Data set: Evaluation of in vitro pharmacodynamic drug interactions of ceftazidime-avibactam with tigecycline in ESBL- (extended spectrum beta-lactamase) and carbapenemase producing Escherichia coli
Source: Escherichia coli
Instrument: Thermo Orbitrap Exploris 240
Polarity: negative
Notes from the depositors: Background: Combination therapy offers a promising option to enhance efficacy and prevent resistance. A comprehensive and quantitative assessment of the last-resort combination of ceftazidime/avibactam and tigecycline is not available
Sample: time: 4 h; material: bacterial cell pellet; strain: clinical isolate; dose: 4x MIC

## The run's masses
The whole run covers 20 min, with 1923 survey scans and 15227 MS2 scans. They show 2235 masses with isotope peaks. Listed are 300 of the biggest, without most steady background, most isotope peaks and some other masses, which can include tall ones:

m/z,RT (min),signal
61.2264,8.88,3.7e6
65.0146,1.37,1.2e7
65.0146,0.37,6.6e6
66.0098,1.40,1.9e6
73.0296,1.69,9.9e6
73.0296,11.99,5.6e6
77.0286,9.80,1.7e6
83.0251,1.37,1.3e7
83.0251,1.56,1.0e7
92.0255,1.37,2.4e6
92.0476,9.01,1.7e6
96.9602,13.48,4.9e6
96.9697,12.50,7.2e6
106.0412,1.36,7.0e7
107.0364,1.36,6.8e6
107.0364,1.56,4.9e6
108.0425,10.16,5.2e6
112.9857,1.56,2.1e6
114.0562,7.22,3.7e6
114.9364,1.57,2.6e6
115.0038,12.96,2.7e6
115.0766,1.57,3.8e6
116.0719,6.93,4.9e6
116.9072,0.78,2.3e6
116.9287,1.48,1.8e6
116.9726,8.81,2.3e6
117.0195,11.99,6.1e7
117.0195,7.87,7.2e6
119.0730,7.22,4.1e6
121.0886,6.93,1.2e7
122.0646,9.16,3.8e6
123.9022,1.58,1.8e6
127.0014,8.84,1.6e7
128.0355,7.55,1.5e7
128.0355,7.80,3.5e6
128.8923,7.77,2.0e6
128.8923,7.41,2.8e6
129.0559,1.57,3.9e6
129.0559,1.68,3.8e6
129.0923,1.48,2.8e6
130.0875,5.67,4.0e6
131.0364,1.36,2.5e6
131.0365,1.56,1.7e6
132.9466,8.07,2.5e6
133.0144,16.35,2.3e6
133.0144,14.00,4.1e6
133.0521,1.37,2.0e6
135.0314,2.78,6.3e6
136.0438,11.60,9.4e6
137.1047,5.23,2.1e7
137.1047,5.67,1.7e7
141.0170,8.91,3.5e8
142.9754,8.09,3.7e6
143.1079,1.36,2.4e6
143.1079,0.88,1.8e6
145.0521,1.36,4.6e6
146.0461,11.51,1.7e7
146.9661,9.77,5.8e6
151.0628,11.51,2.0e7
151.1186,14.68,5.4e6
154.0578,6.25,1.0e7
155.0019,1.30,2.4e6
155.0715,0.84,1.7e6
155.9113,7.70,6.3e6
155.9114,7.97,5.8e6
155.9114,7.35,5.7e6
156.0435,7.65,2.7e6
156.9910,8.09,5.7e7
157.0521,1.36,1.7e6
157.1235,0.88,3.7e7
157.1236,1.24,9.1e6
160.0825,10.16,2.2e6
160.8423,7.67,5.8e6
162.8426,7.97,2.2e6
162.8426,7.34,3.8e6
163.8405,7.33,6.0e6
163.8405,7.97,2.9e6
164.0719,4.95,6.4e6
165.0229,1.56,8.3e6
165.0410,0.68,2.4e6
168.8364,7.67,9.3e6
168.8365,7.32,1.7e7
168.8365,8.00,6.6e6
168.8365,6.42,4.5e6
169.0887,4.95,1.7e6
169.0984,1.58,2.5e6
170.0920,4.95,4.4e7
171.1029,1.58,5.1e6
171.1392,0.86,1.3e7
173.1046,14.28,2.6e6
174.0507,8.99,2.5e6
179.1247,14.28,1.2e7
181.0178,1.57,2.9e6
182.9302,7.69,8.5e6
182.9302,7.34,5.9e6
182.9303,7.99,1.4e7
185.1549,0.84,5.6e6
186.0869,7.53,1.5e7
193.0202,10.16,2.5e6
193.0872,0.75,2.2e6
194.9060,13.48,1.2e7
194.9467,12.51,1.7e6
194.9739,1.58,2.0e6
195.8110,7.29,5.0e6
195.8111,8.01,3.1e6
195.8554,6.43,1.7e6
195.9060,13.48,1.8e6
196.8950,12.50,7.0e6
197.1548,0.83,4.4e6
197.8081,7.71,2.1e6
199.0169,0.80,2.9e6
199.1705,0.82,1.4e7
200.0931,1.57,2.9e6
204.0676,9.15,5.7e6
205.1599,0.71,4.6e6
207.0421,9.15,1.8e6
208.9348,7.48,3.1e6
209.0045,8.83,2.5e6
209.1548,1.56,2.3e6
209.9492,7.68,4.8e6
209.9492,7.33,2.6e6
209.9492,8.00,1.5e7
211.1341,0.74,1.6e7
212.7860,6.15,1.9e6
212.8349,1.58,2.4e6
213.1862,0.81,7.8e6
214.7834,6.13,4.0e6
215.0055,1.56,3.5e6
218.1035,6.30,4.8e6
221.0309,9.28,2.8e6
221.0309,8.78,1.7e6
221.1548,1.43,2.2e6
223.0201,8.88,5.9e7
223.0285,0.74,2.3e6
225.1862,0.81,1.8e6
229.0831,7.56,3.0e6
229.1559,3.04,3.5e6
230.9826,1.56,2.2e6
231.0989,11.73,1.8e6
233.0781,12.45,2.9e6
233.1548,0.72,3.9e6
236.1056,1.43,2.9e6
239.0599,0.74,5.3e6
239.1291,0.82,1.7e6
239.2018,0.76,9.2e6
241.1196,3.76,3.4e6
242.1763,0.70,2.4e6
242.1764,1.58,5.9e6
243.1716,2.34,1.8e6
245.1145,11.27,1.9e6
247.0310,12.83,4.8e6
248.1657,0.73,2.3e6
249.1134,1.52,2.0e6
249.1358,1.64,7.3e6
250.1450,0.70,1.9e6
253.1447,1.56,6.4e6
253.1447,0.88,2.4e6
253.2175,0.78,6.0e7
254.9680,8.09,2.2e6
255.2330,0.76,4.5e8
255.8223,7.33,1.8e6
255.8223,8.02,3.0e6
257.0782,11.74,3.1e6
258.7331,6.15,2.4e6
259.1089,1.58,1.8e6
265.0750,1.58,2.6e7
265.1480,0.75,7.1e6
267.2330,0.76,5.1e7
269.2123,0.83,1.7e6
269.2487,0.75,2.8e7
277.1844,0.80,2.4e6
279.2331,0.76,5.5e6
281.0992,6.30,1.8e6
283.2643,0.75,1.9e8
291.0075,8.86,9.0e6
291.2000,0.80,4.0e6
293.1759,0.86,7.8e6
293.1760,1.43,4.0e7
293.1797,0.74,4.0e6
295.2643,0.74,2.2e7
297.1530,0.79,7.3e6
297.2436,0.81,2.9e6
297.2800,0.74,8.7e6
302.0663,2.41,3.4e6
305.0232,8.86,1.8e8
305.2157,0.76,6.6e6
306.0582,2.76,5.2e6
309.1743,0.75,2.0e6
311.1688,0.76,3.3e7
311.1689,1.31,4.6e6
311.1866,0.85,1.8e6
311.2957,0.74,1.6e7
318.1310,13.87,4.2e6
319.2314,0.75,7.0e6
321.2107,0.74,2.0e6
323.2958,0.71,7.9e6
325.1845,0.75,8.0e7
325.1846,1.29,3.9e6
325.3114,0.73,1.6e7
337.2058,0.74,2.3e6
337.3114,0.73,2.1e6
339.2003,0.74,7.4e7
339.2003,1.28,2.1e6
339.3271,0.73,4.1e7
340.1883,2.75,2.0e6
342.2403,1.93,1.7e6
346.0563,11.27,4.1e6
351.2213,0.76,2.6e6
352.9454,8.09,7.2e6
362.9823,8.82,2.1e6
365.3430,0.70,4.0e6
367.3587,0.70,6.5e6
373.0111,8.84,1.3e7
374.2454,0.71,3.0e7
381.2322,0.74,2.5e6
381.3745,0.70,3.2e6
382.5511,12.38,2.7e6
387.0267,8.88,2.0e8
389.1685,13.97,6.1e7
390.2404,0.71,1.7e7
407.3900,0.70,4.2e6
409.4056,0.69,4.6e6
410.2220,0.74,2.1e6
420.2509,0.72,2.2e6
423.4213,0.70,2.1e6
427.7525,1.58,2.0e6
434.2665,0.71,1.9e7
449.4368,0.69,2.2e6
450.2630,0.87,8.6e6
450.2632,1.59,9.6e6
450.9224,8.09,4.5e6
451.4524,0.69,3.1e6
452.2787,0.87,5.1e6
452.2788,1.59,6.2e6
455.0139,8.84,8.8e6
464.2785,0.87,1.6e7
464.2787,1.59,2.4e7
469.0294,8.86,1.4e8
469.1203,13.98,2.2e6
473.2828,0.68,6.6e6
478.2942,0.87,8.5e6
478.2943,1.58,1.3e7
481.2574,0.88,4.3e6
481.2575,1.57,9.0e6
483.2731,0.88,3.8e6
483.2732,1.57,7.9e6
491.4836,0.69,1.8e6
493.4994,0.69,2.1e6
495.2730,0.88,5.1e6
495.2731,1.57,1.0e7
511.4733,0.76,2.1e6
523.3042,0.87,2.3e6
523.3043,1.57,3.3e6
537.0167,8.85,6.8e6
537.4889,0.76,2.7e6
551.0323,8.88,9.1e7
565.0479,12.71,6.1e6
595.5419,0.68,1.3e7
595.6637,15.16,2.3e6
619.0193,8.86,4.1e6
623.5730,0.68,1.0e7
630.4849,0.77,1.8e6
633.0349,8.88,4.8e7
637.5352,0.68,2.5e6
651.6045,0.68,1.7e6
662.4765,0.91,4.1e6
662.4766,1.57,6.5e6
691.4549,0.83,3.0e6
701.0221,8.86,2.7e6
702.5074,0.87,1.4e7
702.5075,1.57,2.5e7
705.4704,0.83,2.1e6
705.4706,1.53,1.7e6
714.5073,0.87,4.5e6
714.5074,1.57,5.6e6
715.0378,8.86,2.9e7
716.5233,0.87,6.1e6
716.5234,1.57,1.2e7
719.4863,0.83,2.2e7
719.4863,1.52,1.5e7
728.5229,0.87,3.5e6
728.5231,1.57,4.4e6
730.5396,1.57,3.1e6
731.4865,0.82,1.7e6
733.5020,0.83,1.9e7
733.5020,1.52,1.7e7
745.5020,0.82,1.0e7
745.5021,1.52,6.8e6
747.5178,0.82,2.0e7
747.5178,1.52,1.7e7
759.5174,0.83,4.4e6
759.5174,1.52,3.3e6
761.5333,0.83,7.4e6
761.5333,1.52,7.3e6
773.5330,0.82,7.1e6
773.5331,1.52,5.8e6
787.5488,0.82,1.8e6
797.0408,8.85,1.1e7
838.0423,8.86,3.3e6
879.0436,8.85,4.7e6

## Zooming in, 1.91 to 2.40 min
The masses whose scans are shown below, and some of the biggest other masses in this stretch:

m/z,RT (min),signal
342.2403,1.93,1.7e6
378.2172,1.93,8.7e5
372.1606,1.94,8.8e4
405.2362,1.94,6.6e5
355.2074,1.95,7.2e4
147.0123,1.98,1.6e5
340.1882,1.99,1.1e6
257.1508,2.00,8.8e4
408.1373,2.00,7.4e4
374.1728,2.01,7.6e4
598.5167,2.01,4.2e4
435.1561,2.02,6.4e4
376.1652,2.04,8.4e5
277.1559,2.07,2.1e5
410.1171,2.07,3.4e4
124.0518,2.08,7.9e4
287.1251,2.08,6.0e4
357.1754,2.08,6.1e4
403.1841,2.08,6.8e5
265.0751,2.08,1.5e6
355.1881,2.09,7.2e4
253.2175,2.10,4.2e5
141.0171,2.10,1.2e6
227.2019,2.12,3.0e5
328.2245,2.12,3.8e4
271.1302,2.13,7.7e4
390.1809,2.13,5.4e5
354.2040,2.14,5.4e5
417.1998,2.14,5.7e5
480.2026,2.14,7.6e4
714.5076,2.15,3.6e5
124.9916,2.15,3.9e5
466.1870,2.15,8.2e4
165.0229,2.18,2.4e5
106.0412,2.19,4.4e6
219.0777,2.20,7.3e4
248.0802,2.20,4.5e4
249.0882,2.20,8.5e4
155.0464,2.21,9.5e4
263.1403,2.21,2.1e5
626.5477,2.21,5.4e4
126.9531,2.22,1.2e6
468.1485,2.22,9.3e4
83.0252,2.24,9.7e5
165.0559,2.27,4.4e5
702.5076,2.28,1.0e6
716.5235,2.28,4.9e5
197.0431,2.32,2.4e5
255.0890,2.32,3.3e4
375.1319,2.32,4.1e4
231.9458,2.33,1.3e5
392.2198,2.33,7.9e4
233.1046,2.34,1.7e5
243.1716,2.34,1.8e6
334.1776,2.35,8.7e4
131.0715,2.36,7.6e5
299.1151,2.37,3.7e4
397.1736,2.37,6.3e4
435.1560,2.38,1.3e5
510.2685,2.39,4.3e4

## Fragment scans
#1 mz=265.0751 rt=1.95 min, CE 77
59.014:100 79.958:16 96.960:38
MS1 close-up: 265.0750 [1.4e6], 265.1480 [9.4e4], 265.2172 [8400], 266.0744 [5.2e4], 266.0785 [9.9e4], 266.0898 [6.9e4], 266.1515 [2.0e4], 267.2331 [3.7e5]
C10H17O6S-; most likely C10H18O6S as [M-H]-. No structure assigned. A better scan would help confirm this. Confidence 0.74.
Peak assignments: 59.014 = C2H3O2-; 96.960 = HO4S- (C10H16O2 lost)

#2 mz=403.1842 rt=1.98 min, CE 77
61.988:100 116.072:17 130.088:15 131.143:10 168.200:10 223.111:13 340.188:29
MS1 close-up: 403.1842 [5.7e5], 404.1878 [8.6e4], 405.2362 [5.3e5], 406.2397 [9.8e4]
Ranked ion formulas (unconfirmed): C16H27N4O8-, score 0.25. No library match.

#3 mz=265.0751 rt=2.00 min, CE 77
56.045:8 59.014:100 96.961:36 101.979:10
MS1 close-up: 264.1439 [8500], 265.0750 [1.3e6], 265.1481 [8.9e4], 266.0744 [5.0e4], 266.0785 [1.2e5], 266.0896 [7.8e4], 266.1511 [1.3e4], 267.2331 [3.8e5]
C10H17O6S-; most likely C10H18O6S as [M-H]-. No structure assigned. Confidence 0.72.
Peak assignments: 59.014 = C2H3O2-; 96.961 = HO4S- (C10H16O2 lost)

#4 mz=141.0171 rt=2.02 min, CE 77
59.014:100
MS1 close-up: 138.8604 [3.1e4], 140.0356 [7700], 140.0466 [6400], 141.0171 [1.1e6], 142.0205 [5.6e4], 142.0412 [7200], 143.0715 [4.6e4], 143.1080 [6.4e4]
Best ion formula, uncertain: C4H6NaO4-. This ion alone may not settle the call. Confidence 0.87.
Peak assignments: 59.014 = C2H3O2- (C2H3NaO2 lost)

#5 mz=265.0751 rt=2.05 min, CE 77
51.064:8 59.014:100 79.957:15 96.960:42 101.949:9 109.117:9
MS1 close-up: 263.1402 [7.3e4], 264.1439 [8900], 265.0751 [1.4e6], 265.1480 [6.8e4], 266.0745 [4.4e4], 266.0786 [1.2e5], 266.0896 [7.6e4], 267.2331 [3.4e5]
Composition C10H17O6S-; not identified further. A better scan would help confirm this. Confidence 0.91.
Peak assignments: 59.014 = C2H3O2-; 96.960 = HO4S- (C10H16O2 lost)

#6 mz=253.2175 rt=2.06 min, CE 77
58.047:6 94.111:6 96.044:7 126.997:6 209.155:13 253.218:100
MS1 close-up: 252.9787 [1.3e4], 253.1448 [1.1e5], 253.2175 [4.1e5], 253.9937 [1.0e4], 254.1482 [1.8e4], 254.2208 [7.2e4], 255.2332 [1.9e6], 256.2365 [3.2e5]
Composition C16H29O2-; not identified further. Possibly formed in the source.

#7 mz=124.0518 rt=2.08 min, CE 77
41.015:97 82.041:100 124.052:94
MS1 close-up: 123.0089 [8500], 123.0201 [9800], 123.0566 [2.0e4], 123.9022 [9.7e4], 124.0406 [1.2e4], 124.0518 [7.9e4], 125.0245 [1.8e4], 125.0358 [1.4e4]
C5H6N3O-; most likely C5H7N3O as [M-H]-. No structure assigned. Confidence 0.89. The spectrum may be mixed.
Peak assignments: 82.041 = C3H4N3- (C2H2O lost); 124.052 = precursor

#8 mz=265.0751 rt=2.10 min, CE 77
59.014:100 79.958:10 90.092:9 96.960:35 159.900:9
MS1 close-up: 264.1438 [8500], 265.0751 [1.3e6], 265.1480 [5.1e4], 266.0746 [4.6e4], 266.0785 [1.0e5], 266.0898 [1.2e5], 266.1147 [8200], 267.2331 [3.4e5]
C10H17O6S-; most likely C10H18O6S as [M-H]-. No structure assigned. A better scan would help confirm this. Confidence 0.74.
Peak assignments: 59.014 = C2H3O2-; 96.960 = HO4S- (C10H16O2 lost)

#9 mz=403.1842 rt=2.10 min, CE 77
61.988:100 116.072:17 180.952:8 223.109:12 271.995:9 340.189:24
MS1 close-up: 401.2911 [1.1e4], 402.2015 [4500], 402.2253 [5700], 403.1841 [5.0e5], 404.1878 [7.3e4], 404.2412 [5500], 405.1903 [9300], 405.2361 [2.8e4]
Ranked ion formulas (unconfirmed): C16H27N4O8-, score 0.28. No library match.

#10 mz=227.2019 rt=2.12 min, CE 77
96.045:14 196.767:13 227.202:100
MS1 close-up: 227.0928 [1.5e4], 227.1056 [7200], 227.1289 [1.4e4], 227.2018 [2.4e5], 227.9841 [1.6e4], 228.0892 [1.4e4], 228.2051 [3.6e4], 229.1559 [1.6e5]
Composition C14H27O2-; not identified further. A better scan would help confirm this.

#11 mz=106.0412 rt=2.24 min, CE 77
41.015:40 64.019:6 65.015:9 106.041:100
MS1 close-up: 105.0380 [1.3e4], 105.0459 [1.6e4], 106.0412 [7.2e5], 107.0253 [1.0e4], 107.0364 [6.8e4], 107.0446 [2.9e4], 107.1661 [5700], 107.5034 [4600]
Composition C5H4N3-; not identified further. Possibly formed in the source. Confidence 1.00.
Peak assignments: 64.019 = C4H2N- (CH2N2 lost); 65.015 = C3HN2- (C2H3N lost); 106.041 = precursor

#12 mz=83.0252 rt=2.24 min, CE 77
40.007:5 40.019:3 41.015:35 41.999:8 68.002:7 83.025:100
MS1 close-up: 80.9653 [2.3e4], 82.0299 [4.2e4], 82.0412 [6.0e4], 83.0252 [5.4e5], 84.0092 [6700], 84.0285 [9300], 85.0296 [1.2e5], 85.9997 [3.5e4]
C3H3N2O-; most likely C3H4N2O as [M-H]-. No structure assigned. Confidence 0.98.
Peak assignments: 40.019 = C2H2N- (HNCO lost); 41.999 = CNO- (C2H3N lost); 68.002 = C2N2O-•; 83.025 = precursor
Possible structures for C3H4N2O [M-H]- (probability): N-cyanoacetamide, CC(=O)NC#N: 0.25; not listed: 0.75

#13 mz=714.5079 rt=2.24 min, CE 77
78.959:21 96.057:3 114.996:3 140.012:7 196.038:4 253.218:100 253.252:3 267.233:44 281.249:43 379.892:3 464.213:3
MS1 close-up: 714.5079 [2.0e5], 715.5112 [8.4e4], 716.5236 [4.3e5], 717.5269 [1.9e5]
Fragments are those of a phosphatidylethanolamine. Mass fits PE 34:2, C39H74NO8P, as [M-H]-.
Peak assignments: 78.959 = O3P-; 140.012 = C2H7NO4P-; 196.038 = C5H11NO5P-; 253.218 = C16H29O2-; 267.233 = C17H31O2-; 281.249 = C18H33O2-

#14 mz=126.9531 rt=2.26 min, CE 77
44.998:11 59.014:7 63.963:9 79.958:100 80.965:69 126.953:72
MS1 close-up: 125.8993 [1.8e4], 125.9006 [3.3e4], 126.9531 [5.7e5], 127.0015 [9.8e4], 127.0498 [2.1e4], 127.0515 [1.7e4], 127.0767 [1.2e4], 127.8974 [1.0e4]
CH3O3S2-; most likely CH4O3S2 as [M-H]-. No structure assigned. Confidence 0.99.
Peak assignments: 44.998 = CHO2- (H2OS2 lost); 80.965 = HO3S- (CH2S lost); 126.953 = precursor
Possible structures for CH4O3S2 [M-H]- (probability): sulfanylmethanesulfonic acid, O=S(=O)(O)CS: 0.38; sulfosulfanylmethane, CSS(=O)(=O)O: 0.37; not listed: 0.25

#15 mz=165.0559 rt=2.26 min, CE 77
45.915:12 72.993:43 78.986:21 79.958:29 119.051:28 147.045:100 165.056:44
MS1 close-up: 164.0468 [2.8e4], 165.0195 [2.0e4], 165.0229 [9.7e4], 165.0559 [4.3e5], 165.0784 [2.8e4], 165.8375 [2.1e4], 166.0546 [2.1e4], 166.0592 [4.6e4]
Composition C9H9O3-; not identified further. Confidence 1.00.
Peak assignments: 72.993 = C2HO3- (C7H8 lost); 119.051 = C8H7O- (CH2O2 lost); 147.045 = C9H7O2- (H2O lost); 165.056 = precursor

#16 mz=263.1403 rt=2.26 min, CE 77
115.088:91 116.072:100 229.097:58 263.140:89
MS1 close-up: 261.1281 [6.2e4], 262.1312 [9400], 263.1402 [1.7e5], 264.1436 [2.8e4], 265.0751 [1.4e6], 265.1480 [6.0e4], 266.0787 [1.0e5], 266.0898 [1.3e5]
Best ion formula, uncertain: C14H19N2O3-. Confidence 0.87.
Peak assignments: 115.088 = C5H11N2O- (C9H8O2 lost); 116.072 = C5H10NO2- (C9H9NO lost); 263.140 = precursor
Possible structures for C14H20N2O3 [M-H]- (probability): Cc1ccc(C)c(NC(=O)NC(C(=O)O)C(C)C)c1: 0.28; 2-[(2-ethylphenyl)carbamoylamino]-3-methylbutanoic acid, CCc1ccccc1NC(=O)NC(C(=O)O)C(C)C: 0.10; 2-[(3-ethylphenyl)carbamoylamino]-3-methylbutanoic acid, CCc1cccc(NC(=O)NC(C(=O)O)C(C)C)c1: 0.05; 2-[(4-ethylphenyl)carbamoylamino]-3-methylbutanoic acid, CCc1ccc(NC(=O)NC(C(=O)O)C(C)C)cc1: 0.03; not listed: 0.54

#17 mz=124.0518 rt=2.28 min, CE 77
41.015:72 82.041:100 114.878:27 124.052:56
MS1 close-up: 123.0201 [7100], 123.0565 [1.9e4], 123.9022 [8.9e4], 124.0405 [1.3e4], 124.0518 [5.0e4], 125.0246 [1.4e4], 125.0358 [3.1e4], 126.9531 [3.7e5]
C5H6N3O-; most likely C5H7N3O as [M-H]-. No structure assigned. Confidence 0.91.
Peak assignments: 82.041 = C3H4N3- (C2H2O lost); 124.052 = precursor

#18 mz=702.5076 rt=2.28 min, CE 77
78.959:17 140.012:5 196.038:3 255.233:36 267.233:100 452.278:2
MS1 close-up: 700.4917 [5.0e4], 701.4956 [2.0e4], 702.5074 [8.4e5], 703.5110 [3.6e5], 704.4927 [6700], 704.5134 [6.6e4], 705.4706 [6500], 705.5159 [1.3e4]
Fragments are those of a phosphatidylethanolamine. Mass fits PE 16:0_17:1, C38H74NO8P, as [M-H]-.
Peak assignments: 78.959 = O3P-; 140.012 = C2H7NO4P-; 255.233 = C16H31O2-; 267.233 = C17H31O2-

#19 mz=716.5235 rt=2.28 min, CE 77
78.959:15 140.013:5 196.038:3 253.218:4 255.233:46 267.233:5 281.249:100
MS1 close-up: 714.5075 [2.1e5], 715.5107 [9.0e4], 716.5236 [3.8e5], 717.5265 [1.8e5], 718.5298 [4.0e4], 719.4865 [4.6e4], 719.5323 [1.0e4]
phosphatidylethanolamine; PE 16:0_18:1; C39H76NO8P; [M-H]-.
Peak assignments: 78.959 = O3P-; 140.013 = C2H7NO4P-; 253.218 = C16H29O2-; 255.233 = C16H31O2-; 267.233 = C17H31O2-; 281.249 = C18H33O2-

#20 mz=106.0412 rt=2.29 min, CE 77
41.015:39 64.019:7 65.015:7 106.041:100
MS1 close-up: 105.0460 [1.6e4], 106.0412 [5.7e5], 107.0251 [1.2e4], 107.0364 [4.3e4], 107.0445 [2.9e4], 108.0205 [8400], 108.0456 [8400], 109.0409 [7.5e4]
Composition C5H4N3-; not identified further. Possibly formed in the source. Confidence 1.00.
Peak assignments: 64.019 = C4H2N- (CH2N2 lost); 65.015 = C3HN2- (C2H3N lost); 106.041 = precursor

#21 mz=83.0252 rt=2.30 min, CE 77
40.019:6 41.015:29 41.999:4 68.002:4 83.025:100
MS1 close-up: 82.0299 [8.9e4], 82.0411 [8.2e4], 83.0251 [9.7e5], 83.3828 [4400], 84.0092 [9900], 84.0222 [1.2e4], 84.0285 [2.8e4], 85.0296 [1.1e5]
C3H3N2O-; most likely C3H4N2O as [M-H]-. No structure assigned. Confidence 0.97.
Peak assignments: 40.019 = C2H2N- (HNCO lost); 41.999 = CNO- (C2H3N lost); 68.002 = C2N2O-•; 83.025 = precursor
Possible structures for C3H4N2O [M-H]- (probability): N-cyanoacetamide, CC(=O)NC#N: 0.25; not listed: 0.75

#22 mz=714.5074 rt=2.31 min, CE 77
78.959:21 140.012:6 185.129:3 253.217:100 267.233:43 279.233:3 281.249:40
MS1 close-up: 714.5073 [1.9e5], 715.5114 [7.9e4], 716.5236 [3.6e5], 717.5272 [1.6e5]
Fragments are those of a phosphatidylethanolamine. Mass fits PE 34:2, C39H74NO8P, as [M-H]-. Only the total of carbons and double bonds is known.
Peak assignments: 78.959 = O3P-; 140.012 = C2H7NO4P-; 253.217 = C16H29O2-; 267.233 = C17H31O2-; 281.249 = C18H33O2-

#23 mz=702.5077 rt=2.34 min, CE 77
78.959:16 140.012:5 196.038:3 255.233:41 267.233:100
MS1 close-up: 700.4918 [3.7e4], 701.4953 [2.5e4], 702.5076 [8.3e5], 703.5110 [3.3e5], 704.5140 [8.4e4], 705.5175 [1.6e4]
Level 3: PE 16:0_17:1 | C38H74NO8P | [M-H]-.
Peak assignments: 78.959 = O3P-; 140.012 = C2H7NO4P-; 255.233 = C16H31O2-; 267.233 = C17H31O2-

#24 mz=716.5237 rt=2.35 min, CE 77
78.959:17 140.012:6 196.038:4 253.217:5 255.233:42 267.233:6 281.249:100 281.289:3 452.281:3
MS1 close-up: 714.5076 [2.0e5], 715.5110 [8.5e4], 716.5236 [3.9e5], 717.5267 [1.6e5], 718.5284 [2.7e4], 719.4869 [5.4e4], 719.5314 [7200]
The fragments point to phosphatidylethanolamine: PE 16:0_18:1, C39H76NO8P, [M-H]-.
Peak assignments: 78.959 = O3P-; 140.012 = C2H7NO4P-; 253.217 = C16H29O2-; 255.233 = C16H31O2-; 267.233 = C17H31O2-; 281.249 = C18H33O2-

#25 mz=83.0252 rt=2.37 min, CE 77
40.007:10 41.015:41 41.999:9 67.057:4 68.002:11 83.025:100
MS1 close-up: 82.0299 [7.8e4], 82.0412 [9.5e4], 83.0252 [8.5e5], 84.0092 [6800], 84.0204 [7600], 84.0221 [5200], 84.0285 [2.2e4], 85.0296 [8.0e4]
C3H3N2O-; most likely C3H4N2O as [M-H]-. No structure assigned. Confidence 0.97.
Peak assignments: 41.999 = CNO- (C2H3N lost); 68.002 = C2N2O-•; 83.025 = precursor
Possible structures for C3H4N2O [M-H]- (probability): N-cyanoacetamide, CC(=O)NC#N: 0.43; not listed: 0.57

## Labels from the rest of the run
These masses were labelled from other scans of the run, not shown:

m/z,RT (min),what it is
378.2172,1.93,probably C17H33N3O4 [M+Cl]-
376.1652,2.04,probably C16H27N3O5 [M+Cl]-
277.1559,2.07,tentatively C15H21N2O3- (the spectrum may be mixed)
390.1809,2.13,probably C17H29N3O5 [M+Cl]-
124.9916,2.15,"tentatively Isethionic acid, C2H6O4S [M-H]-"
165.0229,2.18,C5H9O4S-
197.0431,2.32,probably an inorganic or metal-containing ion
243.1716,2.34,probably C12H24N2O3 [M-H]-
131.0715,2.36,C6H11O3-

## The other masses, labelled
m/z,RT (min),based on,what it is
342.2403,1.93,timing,probably [M-H]- of the molecule that gives 378.2172 (C17H33N3O4)
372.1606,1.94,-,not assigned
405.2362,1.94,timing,probably [M+NO3]- of the molecule that gives 378.2172 (C17H33N3O4)
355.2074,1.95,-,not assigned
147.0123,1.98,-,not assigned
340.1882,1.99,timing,probably [M-H]- of the molecule that gives 376.1652 (C16H27N3O5)
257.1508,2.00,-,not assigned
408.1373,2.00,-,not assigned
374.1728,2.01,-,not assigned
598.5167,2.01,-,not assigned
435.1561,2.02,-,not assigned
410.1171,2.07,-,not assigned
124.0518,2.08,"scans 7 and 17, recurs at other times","probably C5H7N3O [M-H]- (the spectrum may be mixed) (perhaps background, or a peak's tail)"
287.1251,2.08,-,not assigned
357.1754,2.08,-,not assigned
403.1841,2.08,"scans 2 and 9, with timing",probably [M+NO3]- of the molecule that gives 376.1652 (C16H27N3O5)
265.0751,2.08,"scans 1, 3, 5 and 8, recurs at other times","probably C10H18O6S [M-H]- (perhaps background, or a peak's tail)"
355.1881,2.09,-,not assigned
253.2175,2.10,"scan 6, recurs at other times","probably C16H29O2- (perhaps background, or a peak's tail)"
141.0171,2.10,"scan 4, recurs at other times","tentatively C4H6NaO4- (perhaps background, or a peak's tail)"
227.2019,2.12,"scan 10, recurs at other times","probably C14H27O2- (perhaps background, or a peak's tail)"
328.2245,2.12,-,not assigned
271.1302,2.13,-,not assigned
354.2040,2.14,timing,probably [M-H]- of the molecule that gives 390.1809 (C17H29N3O5)
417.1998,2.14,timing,probably [M+NO3]- of the molecule that gives 390.1809 (C17H29N3O5)
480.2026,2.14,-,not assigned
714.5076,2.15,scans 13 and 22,"PE 34:2, C39H74NO8P [M-H]-"
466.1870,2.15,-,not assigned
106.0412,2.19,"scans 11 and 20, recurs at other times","C5H4N3- (perhaps background, or a peak's tail)"
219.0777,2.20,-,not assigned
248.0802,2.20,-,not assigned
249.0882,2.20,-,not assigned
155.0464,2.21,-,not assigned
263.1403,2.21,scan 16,tentatively C14H19N2O3-
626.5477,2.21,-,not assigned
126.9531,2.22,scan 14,probably CH4O3S2 [M-H]-
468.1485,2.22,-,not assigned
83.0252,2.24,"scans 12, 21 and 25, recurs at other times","probably C3H4N2O [M-H]- (perhaps background, or a peak's tail)"
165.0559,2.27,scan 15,C9H9O3-
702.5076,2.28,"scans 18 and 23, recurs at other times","PE 16:0_17:1, C38H74NO8P [M-H]- (perhaps background, or a peak's tail)"
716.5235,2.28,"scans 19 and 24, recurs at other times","PE 16:0_18:1, C39H76NO8P [M-H]- (perhaps background, or a peak's tail)"
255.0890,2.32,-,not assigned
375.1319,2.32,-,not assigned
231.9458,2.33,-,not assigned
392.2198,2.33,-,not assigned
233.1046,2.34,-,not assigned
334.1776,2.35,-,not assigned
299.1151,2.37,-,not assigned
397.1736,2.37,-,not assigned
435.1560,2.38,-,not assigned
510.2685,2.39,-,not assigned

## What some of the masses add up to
- At 1.93 min, 3 masses probably come from one molecule, C17H33N3O4: 378.2172 [M+Cl]-, 342.2403 [M-H]- and 405.2362 [M+NO3]-.
- At 2.04 min, 3 masses probably come from one molecule, C16H27N3O5: 376.1652 [M+Cl]-, 340.1882 [M-H]- and 403.1841 [M+NO3]-.
- At 2.13 min, 3 masses probably come from one molecule, C17H29N3O5: 390.1809 [M+Cl]-, 354.2040 [M-H]- and 417.1998 [M+NO3]-.